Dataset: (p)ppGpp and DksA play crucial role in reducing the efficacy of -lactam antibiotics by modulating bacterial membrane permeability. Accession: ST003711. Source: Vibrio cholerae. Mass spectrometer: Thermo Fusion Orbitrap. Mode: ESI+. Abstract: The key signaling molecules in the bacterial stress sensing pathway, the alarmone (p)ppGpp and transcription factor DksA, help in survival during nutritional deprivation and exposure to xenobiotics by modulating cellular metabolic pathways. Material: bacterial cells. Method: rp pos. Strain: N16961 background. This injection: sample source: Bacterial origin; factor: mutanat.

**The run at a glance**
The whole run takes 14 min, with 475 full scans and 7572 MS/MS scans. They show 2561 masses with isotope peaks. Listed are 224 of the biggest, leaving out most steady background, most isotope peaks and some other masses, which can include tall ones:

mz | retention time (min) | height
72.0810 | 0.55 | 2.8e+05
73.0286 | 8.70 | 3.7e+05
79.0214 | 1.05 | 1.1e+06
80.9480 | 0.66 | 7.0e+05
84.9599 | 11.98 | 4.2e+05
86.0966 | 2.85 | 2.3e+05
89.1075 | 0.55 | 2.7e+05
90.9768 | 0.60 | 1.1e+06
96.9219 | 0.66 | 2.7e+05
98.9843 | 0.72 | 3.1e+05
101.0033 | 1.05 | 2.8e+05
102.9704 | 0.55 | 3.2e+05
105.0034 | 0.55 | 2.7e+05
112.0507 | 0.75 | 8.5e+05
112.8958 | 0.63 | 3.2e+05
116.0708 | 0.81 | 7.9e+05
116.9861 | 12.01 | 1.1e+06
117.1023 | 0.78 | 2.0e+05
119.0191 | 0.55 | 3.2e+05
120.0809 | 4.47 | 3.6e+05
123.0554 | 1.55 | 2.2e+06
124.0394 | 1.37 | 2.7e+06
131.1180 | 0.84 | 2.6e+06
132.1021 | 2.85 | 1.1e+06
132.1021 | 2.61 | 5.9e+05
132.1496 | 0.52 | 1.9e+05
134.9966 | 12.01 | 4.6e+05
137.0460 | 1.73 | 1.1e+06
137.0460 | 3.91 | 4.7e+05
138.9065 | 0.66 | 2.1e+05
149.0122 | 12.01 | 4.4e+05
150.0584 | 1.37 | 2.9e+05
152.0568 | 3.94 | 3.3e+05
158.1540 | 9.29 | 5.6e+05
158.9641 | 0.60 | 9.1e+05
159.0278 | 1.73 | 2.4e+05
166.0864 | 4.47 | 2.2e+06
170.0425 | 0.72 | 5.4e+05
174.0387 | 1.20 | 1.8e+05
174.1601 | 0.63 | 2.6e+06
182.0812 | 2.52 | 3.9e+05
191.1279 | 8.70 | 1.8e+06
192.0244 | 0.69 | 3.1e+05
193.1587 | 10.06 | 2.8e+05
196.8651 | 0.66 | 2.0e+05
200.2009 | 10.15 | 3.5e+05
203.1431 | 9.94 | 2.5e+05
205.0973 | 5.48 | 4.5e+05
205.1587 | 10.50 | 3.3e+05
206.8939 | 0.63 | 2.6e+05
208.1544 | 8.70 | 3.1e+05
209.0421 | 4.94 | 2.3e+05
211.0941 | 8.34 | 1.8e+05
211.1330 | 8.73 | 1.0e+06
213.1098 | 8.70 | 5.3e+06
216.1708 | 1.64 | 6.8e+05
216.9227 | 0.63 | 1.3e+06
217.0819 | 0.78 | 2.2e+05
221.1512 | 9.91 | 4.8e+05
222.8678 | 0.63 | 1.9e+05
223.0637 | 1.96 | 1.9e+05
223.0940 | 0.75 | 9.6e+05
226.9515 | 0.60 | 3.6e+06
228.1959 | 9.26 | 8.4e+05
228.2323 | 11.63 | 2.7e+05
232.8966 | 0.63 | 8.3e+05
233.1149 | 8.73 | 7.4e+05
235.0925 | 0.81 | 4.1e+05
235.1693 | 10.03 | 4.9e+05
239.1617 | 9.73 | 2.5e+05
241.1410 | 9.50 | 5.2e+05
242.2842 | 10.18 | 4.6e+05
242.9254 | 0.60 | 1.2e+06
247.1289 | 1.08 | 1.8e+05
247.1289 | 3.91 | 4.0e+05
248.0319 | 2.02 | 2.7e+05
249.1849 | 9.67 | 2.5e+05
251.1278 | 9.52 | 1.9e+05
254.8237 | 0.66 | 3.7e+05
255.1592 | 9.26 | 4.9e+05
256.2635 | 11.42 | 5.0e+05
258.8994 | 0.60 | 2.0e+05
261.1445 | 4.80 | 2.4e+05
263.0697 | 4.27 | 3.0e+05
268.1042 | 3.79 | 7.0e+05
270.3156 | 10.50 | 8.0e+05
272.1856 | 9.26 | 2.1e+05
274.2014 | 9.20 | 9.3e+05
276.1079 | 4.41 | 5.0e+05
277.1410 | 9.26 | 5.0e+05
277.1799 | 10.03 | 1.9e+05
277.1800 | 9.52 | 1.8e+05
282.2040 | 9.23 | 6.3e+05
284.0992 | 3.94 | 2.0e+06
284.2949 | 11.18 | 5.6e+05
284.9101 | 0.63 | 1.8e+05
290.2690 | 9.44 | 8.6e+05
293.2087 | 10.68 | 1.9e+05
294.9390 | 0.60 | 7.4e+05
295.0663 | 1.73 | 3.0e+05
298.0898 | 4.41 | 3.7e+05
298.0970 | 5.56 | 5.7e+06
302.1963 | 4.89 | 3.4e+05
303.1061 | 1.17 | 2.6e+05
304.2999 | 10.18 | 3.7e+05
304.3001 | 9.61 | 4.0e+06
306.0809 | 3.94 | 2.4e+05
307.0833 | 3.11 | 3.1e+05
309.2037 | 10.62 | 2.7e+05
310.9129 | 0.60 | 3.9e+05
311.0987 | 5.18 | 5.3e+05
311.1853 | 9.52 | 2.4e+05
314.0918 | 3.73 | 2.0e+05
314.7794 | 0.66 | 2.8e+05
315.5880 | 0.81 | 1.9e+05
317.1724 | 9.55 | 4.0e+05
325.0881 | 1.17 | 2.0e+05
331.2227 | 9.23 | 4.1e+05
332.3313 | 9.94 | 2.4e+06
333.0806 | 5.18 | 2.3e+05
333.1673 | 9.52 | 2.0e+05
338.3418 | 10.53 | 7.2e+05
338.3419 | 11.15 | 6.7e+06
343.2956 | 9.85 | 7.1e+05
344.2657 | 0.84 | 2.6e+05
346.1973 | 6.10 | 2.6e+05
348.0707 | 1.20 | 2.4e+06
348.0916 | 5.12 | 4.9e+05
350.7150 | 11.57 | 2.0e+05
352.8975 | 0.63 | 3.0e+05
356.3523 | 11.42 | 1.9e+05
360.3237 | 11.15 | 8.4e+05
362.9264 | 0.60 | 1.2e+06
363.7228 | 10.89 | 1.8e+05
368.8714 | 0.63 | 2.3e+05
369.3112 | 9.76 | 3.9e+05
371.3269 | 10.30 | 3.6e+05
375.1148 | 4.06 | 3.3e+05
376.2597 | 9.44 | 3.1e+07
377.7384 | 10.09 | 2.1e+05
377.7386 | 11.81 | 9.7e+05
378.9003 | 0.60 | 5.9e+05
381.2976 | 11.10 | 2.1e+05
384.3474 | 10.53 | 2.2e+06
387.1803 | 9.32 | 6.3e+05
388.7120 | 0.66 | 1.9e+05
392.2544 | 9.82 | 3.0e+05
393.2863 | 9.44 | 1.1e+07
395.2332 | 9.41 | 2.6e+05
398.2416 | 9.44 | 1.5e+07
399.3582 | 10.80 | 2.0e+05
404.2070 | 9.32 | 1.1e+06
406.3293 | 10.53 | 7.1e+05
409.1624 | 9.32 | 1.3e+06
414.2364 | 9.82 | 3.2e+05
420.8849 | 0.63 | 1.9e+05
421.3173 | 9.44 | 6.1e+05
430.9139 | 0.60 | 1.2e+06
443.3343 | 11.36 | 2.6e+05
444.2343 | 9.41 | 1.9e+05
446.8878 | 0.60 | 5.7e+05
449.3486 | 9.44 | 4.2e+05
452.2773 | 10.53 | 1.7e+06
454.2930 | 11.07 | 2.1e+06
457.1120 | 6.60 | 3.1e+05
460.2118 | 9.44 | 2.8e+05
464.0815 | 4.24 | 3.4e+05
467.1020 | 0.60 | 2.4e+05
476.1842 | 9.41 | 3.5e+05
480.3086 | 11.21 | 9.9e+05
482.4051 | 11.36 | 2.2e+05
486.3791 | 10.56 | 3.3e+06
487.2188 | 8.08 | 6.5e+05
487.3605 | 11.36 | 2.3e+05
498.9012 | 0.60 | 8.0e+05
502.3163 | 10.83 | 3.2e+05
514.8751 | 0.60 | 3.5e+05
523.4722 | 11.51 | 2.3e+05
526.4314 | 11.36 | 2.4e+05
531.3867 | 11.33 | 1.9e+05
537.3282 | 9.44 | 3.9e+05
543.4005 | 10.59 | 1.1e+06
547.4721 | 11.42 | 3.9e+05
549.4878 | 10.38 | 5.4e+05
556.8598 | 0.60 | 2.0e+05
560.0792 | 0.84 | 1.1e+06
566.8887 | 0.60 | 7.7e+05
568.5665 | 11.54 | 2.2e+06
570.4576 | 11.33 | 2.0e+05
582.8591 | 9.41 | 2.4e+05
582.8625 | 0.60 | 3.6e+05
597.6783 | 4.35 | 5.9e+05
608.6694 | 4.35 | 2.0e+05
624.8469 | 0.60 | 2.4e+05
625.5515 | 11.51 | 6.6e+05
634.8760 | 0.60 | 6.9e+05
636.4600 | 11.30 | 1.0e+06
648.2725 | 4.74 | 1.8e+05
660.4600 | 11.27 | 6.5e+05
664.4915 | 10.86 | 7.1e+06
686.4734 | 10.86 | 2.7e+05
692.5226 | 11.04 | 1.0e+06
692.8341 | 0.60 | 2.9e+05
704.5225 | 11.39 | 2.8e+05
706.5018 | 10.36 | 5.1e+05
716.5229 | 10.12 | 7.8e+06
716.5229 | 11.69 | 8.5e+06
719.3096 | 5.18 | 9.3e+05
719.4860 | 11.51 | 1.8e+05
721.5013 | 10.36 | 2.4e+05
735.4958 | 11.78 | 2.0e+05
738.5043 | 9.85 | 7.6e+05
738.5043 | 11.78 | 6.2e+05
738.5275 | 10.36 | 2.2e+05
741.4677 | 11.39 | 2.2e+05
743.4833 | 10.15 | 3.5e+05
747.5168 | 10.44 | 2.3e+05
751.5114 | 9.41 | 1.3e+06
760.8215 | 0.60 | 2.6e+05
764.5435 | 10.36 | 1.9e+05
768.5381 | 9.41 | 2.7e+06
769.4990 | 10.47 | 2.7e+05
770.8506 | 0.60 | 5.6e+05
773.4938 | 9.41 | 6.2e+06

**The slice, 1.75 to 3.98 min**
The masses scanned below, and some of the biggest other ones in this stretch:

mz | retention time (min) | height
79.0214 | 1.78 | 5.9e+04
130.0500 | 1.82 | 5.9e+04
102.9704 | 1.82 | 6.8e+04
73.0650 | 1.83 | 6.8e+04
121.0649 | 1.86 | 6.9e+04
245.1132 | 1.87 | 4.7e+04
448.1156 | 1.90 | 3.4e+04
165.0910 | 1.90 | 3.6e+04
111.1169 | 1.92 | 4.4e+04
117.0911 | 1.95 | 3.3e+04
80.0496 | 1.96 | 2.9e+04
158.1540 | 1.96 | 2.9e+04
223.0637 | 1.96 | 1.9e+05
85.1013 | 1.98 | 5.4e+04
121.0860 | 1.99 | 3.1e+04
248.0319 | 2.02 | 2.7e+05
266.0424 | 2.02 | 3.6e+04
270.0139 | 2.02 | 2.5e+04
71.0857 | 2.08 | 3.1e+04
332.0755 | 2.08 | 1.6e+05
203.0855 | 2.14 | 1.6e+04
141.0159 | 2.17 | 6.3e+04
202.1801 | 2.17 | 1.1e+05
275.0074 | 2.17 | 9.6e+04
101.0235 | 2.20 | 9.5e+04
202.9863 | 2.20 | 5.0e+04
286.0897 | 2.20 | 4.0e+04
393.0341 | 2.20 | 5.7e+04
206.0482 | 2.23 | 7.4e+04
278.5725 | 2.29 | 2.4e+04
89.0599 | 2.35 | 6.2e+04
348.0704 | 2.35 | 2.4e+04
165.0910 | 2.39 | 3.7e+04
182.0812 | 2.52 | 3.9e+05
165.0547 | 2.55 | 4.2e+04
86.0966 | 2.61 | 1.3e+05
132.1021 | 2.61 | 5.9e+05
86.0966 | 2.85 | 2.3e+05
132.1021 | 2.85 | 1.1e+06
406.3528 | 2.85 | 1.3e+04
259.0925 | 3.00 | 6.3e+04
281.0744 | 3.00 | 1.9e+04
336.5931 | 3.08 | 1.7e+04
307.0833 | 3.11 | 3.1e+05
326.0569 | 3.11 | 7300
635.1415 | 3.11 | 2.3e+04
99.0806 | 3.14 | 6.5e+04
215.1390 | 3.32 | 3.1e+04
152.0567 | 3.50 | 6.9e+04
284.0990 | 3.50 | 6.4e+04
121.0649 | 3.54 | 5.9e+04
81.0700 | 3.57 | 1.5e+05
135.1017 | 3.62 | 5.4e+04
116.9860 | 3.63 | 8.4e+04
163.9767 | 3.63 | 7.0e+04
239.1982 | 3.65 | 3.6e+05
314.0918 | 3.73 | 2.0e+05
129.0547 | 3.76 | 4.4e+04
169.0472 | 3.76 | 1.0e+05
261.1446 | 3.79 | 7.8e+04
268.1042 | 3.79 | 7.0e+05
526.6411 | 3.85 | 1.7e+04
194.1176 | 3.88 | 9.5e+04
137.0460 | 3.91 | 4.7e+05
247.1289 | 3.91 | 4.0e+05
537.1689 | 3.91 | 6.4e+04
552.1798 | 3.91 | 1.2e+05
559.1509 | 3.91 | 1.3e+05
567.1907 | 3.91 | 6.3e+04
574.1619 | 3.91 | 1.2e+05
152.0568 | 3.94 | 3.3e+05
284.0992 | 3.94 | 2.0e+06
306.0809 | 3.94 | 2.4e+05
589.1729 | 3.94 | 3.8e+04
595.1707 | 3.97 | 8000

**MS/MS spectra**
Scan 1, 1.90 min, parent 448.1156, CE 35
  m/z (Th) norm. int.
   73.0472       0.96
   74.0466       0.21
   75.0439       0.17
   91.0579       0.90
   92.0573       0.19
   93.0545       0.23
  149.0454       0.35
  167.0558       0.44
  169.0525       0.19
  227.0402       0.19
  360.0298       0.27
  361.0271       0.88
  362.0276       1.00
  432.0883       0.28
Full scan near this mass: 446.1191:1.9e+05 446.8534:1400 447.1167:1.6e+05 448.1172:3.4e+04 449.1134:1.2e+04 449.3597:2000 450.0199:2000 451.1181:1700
Likely metal adduct ion. (p = 0.89)

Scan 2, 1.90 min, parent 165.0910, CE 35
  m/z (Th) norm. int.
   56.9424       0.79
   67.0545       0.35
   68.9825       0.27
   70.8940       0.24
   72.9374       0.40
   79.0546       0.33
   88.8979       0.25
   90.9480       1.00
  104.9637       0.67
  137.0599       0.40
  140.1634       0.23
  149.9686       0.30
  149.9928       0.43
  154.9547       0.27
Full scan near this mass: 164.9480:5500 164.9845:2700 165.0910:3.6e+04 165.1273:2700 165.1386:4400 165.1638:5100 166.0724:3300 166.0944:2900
Fragment formulas: 137.0599 C8H9O2+, 79.0546 C6H7+, 67.0545 C5H7+. Best ion formula, uncertain: C10H13O2+. Some main peaks are unassigned, so the spectrum may be mixed.

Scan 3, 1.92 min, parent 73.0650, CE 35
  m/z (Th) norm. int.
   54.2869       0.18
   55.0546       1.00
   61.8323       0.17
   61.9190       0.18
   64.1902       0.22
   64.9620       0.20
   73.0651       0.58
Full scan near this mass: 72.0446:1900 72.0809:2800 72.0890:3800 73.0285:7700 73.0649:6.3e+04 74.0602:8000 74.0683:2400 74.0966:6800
The ion is C4H9O+. (p = 1.00).
Ranked candidates for C4H8O [M+H]+: 2-methylpropanal, CC(C)C=O (0.35); Butanone, CCC(C)=O (0.12); Butanal, CCCC=O (0.07); something else (0.46)

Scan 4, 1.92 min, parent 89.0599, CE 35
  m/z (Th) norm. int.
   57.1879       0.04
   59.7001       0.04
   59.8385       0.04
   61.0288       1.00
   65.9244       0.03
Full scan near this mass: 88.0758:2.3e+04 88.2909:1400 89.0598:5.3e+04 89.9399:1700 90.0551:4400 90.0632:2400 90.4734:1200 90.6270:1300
Tentatively Ethyl acetate, CCOC(C)=O or a related isomer (C4H8O2, [M+H]+). (p = 0.51).
Ranked candidates for C4H8O2 [M+H]+: Ethyl acetate, CCOC(C)=O (0.48); something else (0.52)

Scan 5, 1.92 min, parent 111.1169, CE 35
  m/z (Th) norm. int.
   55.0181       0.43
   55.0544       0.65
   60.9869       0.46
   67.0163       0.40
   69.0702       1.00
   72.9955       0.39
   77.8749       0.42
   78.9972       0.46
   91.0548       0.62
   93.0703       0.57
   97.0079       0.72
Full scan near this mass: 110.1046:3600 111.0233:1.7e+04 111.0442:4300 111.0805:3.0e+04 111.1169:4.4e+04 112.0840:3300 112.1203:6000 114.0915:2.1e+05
Fragment formulas: 69.0702 C5H9+, 55.0544 C4H7+. The ion is C8H15+. Some main peaks are unassigned, so the spectrum may be mixed. The spectrum may be mixed.

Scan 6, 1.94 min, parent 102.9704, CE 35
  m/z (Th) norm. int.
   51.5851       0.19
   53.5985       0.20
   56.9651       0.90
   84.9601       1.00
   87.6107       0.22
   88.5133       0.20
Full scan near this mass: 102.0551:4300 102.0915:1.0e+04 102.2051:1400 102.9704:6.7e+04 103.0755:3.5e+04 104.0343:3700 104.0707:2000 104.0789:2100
Likely inorganic or metal-containing ion. (p = 0.80)

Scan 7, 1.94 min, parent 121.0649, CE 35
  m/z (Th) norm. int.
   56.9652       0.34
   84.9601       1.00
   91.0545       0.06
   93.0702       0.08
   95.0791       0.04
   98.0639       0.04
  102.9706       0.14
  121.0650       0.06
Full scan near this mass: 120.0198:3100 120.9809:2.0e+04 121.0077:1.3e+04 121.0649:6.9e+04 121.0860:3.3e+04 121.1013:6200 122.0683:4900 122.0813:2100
Best ion formula, uncertain: C8H9O+. The call may need more than this one scan. Some main peaks are unassigned, so the spectrum may be mixed. The spectrum may be mixed.

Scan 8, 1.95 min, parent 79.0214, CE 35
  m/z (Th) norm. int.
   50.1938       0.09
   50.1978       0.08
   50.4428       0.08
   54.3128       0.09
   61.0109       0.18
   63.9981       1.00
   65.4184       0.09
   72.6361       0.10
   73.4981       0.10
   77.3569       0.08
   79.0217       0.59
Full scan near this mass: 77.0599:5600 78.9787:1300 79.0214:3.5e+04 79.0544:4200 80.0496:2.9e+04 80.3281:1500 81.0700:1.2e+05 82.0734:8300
Best structure, with high confidence: Dimethyl sulfoxide, C[S+](C)[O-] (C2H6OS, [M+H]+). (p = 0.90).
Ranked candidates for C2H6OS [M+H]+: Dimethyl sulfoxide, C[S+](C)[O-] (0.90); something else (0.10)

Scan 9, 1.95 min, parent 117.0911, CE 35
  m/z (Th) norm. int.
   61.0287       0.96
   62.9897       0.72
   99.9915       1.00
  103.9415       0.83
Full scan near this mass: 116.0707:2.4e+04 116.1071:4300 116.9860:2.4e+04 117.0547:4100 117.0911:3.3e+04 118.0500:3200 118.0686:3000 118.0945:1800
Likely formula C6H12O2 ([M+H]+, ion C6H13O2+). Some main peaks are unassigned, so the spectrum may be mixed.

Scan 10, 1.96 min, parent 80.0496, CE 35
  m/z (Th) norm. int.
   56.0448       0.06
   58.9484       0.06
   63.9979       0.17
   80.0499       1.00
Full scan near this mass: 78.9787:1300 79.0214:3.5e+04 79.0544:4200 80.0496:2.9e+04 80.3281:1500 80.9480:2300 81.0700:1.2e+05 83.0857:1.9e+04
Best ion formula, uncertain: C5H6N+. Possibly formed in the source.

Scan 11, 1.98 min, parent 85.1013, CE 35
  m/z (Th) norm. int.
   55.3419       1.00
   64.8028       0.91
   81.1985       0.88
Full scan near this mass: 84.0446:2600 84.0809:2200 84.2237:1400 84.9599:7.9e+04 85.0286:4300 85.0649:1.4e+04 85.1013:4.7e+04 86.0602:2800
Best ion formula, uncertain: C6H13+. A better scan would help confirm this. Some main peaks are unassigned, so the spectrum may be mixed. The spectrum may be mixed.

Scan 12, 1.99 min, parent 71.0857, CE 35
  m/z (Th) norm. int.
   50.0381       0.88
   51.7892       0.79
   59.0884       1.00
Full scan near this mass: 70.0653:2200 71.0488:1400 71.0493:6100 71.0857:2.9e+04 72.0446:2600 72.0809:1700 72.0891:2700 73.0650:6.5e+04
The ion is C5H11+. Possibly formed in the source. Some main peaks are unassigned, so the spectrum may be mixed.

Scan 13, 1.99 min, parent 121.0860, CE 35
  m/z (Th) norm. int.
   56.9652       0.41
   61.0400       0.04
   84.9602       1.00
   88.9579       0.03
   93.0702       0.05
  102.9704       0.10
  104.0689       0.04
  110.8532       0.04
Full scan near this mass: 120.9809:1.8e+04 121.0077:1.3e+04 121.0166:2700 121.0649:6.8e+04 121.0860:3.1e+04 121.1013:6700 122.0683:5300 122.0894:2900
Best ion formula, uncertain: C5H13O3+. Another ion of the same compound would help confirm this. Some main peaks are unassigned, so the spectrum may be mixed. The spectrum may be mixed.

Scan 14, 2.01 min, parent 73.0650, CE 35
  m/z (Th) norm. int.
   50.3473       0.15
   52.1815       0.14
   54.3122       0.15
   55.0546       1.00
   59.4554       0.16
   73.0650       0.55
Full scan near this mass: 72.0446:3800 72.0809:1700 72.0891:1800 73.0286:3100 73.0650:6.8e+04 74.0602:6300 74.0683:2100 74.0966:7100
The ion is C4H9O+. A better scan would help confirm this. (p = 0.97).
Ranked candidates for C4H8O [M+H]+: 2-methylpropanal, CC(C)C=O (0.13); Butanone, CCC(C)=O (0.07); Butanal, CCCC=O (0.04); something else (0.76)

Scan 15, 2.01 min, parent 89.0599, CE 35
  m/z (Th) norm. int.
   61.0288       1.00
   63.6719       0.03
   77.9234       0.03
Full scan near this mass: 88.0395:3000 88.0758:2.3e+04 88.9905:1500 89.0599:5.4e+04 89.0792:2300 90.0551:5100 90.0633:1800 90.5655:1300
Likely formula C4H8O2 ([M+H]+, ion C4H9O2+). A better scan would help confirm this. (p = 0.72).
Ranked candidates for C4H8O2 [M+H]+: Ethyl acetate, CCOC(C)=O (0.48); Isopropyl formate, CC(C)OC=O (0.07); something else (0.45)

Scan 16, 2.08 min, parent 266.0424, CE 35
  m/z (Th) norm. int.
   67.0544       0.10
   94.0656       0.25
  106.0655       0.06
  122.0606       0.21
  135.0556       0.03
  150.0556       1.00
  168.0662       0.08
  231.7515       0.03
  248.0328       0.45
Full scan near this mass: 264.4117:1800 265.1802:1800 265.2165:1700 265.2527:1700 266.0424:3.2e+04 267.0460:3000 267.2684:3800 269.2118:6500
The ion is C8H13NO7P+. Another ion of the same compound would help confirm this. Some main peaks are unassigned, so the spectrum may be mixed.

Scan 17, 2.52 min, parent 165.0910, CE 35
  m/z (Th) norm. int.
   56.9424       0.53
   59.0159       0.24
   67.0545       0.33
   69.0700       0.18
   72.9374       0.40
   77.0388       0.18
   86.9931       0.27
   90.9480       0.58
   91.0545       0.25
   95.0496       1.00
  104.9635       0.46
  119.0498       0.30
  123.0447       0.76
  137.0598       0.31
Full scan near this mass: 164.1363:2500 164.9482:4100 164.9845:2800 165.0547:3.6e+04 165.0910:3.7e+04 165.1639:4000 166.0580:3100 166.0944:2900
Assigned product ions: 123.0447 C7H7O2+, 95.0496 C6H7O+. The ion is C10H13O2+. (p = 0.91)

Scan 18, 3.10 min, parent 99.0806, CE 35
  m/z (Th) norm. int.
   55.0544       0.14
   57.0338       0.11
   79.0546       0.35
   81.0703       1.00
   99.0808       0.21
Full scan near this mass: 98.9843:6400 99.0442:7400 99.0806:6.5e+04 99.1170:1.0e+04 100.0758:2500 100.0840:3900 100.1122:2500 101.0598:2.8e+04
Peaks explained: 81.0703 C6H9+, 55.0544 C4H7+. Likely formula C6H10O ([M+H]+, ion C6H11O+). (p = 0.78).
Ranked candidates for C6H10O [M+H]+: Cyclohexanone, O=C1CCCCC1 (0.22); 3-methylcyclopentanone, CC1CCC(=O)C1 (0.08); 4-hexen-3-one, CC=CC(=O)CC (0.07); something else (0.63)

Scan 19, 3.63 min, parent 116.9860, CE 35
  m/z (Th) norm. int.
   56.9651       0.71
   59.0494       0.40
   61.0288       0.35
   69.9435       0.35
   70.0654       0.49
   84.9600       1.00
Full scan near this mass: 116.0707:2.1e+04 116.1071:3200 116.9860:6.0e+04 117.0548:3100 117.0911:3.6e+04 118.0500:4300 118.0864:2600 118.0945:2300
Likely inorganic or metal-containing ion. A better scan would help confirm this. (p = 0.78)

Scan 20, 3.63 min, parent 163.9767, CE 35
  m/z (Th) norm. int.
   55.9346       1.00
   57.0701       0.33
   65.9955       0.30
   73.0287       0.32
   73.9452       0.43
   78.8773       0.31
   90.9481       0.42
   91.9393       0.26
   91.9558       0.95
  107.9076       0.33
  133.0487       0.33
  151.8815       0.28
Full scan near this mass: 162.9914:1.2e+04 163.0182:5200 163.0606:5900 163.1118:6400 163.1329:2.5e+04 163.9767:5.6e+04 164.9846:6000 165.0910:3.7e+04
Likely inorganic or metal-containing ion. (p = 0.80)

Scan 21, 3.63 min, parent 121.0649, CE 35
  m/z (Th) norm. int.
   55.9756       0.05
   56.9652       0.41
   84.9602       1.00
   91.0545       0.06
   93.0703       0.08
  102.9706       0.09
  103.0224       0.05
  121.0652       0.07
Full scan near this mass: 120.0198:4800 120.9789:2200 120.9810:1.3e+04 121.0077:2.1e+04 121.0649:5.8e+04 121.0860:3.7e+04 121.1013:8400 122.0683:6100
Best ion formula, uncertain: C8H9O+. The call may need more than this one scan. Some main peaks are unassigned, so the spectrum may be mixed. The spectrum may be mixed.

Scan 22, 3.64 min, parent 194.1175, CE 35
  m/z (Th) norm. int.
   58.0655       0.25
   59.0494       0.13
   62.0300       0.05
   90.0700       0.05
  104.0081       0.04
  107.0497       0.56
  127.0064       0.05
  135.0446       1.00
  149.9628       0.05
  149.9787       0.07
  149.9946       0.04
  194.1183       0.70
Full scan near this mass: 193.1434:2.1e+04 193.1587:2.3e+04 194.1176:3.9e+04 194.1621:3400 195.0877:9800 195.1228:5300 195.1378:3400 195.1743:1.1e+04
Peaks explained: 135.0446 C8H7O2+, 107.0497 C7H7O+, 59.0494 C3H7O+, 58.0655 C3H8N+. Tentatively (4-carboxyphenyl)methyl-trimethylazanium, C[N+](C)(C)Cc1ccc(C(=O)O)cc1 (C11H16NO2, [M]+). (p = 0.55).
Ranked candidates for C11H16NO2 [M]+: (4-carboxyphenyl)methyl-trimethylazanium, C[N+](C)(C)Cc1ccc(C(=O)O)cc1 (0.55); (3-carboxyphenyl)methyl-trimethylazanium, C[N+](C)(C)Cc1cccc(C(=O)O)c1 (0.06); something else (0.39)

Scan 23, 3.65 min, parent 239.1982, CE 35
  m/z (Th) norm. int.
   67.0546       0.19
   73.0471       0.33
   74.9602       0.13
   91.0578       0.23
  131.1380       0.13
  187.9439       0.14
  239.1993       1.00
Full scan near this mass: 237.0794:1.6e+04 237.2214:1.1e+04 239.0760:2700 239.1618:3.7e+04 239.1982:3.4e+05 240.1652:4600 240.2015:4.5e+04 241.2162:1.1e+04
Likely siloxane background ion. A better scan would help confirm this. (p = 0.93)

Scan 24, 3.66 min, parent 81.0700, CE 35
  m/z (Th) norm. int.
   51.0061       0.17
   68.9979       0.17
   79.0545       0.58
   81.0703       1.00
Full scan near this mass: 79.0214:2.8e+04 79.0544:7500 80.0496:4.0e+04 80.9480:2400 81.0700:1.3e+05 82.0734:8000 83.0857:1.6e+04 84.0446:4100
Best ion formula, uncertain: C6H9+.

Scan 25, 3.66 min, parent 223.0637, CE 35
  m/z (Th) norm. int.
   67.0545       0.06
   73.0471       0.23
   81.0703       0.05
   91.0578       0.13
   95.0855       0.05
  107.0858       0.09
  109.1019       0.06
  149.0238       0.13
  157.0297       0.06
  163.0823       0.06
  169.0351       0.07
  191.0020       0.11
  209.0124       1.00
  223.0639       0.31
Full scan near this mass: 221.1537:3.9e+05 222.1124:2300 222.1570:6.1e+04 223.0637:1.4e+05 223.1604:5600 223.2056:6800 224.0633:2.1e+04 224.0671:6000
Likely metal adduct ion. (p = 0.55)

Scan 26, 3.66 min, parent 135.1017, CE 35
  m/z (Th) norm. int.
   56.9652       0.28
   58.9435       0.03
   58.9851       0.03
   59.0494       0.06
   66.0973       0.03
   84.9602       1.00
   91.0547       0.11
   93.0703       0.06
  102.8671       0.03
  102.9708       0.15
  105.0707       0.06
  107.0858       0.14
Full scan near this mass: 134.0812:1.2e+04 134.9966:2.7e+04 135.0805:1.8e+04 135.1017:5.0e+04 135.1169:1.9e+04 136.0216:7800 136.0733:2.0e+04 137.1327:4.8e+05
Best ion formula, uncertain: C6H15O3+. Some main peaks are unassigned, so the spectrum may be mixed. The spectrum may be mixed.

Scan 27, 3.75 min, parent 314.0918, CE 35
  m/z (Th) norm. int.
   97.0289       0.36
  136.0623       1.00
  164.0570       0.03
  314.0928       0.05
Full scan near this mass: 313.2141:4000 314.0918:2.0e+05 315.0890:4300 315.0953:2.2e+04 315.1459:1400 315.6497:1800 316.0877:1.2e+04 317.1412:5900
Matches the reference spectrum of 5'-Deoxy-5'-(methylsulfinyl)adenosine. Formula C11H15N5O4S, ion [M+H]+, structure CS(=O)CC1OC(n2cnc3c(N)ncnc32)C(O)C1O. Stereochemistry is not determined. Compound class: Nucleosides, nucleotides, and analogues > 5'-deoxyribonucleosides.

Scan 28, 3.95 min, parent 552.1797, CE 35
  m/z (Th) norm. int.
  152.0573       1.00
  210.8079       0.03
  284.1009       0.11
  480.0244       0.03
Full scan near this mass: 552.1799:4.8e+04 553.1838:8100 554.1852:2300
Candidate ion formulas, none certain: C18H39N3O10PS2+, score 0.14.

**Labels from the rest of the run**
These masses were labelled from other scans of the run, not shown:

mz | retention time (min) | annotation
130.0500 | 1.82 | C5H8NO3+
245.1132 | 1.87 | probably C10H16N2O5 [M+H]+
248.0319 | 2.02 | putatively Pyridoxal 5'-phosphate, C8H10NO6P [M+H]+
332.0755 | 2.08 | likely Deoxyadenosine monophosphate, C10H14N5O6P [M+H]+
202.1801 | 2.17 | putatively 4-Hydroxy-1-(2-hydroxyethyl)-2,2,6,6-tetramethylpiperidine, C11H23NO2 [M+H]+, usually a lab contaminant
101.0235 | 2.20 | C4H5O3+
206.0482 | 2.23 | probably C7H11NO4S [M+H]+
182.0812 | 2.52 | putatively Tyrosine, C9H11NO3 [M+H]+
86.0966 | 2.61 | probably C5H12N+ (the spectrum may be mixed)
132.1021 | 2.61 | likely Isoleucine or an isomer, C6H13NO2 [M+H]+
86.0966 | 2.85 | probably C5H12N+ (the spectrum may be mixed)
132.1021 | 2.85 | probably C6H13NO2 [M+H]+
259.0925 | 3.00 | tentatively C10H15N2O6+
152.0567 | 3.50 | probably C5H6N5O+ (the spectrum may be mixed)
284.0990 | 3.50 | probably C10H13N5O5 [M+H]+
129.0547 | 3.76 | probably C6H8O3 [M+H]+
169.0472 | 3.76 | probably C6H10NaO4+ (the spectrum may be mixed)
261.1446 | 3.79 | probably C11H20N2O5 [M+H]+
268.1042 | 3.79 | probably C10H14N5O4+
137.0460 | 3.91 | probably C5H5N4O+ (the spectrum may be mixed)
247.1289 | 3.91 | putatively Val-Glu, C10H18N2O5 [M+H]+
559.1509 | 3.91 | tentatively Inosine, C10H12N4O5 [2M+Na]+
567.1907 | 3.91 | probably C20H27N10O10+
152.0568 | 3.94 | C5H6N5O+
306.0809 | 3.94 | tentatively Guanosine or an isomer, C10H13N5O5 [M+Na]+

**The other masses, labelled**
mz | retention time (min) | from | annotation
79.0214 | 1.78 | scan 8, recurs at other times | Dimethyl sulfoxide, C2H6OS [M+H]+, usually a lab contaminant (perhaps background, or a peak's tail)
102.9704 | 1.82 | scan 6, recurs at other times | probably an inorganic or metal-containing ion (perhaps background, or a peak's tail)
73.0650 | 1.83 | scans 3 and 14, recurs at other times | C4H9O+ (perhaps background, or a peak's tail)
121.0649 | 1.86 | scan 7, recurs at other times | tentatively C8H9O+ (the spectrum may be mixed) (perhaps background, or a peak's tail)
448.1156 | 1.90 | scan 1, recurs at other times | probably a metal adduct ion (perhaps background, or a peak's tail)
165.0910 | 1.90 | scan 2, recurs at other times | tentatively C10H13O2+ (the spectrum may be mixed) (perhaps background, or a peak's tail)
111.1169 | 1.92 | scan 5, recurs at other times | probably C8H15+ (the spectrum may be mixed) (perhaps background, or a peak's tail)
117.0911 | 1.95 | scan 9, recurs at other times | probably C6H12O2 [M+H]+ (the spectrum may be mixed) (perhaps background, or a peak's tail)
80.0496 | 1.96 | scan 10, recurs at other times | tentatively C5H6N+ (perhaps background, or a peak's tail)
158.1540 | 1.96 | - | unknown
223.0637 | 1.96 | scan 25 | probably a metal adduct ion
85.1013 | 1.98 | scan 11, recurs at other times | tentatively C6H13+ (the spectrum may be mixed) (perhaps background, or a peak's tail)
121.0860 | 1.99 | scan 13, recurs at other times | tentatively C5H13O3+ (the spectrum may be mixed) (perhaps background, or a peak's tail)
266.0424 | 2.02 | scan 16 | probably C8H13NO7P+ (the spectrum may be mixed)
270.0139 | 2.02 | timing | probably [M+Na]+ of the molecule that gives 248.0319 (putatively Pyridoxal 5'-phosphate)
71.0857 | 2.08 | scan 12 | probably C5H11+ (the spectrum may be mixed)
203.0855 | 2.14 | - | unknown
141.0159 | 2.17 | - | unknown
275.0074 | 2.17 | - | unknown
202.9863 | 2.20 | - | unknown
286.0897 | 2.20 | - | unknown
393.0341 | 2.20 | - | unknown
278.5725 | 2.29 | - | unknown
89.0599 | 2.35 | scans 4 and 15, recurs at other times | tentatively Ethyl acetate or an isomer, C4H8O2 [M+H]+, usually a lab contaminant (perhaps background, or a peak's tail)
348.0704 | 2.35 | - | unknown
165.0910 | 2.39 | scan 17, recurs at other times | C10H13O2+ (perhaps background, or a peak's tail)
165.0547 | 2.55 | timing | probably [M+H-NH3]+ of the molecule that gives 182.0812 (putatively Tyrosine)
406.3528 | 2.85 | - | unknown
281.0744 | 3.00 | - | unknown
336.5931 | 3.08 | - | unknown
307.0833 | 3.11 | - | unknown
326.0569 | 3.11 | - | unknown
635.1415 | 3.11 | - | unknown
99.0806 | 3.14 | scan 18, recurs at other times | probably C6H10O [M+H]+ (perhaps background, or a peak's tail)
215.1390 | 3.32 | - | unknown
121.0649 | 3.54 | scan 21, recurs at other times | tentatively C8H9O+ (the spectrum may be mixed) (perhaps background, or a peak's tail)
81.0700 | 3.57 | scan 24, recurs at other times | tentatively C6H9+ (perhaps background, or a peak's tail)
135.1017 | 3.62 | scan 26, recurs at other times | tentatively C6H15O3+ (the spectrum may be mixed) (perhaps background, or a peak's tail)
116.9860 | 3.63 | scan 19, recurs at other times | probably an inorganic or metal-containing ion (perhaps background, or a peak's tail)
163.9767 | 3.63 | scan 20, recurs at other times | probably an inorganic or metal-containing ion (perhaps background, or a peak's tail)
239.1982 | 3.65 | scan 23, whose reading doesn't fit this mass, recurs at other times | unknown (perhaps background, or a peak's tail)
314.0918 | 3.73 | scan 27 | putatively 5'-Deoxy-5'-(methylsulfinyl)adenosine, C11H15N5O4S [M+H]+
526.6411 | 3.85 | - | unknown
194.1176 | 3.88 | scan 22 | tentatively (4-carboxyphenyl)methyl-trimethylazanium, C11H16NO2 [M]+, usually a lab contaminant
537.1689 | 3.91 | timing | probably [2M+H]+ of the molecule that gives 559.1509 (tentatively Inosine)
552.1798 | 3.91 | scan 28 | unknown
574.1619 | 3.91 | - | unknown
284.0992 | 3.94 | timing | probably [M+H]+ of the molecule that gives 306.0809 (tentatively Guanosine or an isomer)
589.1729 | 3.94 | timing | probably [2M+Na]+ of the molecule that gives 306.0809 (tentatively Guanosine or an isomer)
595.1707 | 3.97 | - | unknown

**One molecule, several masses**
- At 2.02 min, 2 masses probably come from one molecule, putatively Pyridoxal 5'-phosphate (C8H10NO6P): 248.0319 [M+H]+ and 270.0139 [M+Na]+.
- At 2.52 min, 2 masses probably come from one molecule, putatively Tyrosine (C9H11NO3): 182.0812 [M+H]+ and 165.0547 [M+H-NH3]+.
- At 3.91 min, 2 masses probably come from one molecule, tentatively Inosine (C10H12N4O5): 559.1509 [2M+Na]+ and 537.1689 [2M+H]+.
- At 3.94 min, 3 masses probably come from one molecule, tentatively Guanosine or an isomer (C10H13N5O5): 306.0809 [M+Na]+, 284.0992 [M+H]+ and 589.1729 [2M+Na]+.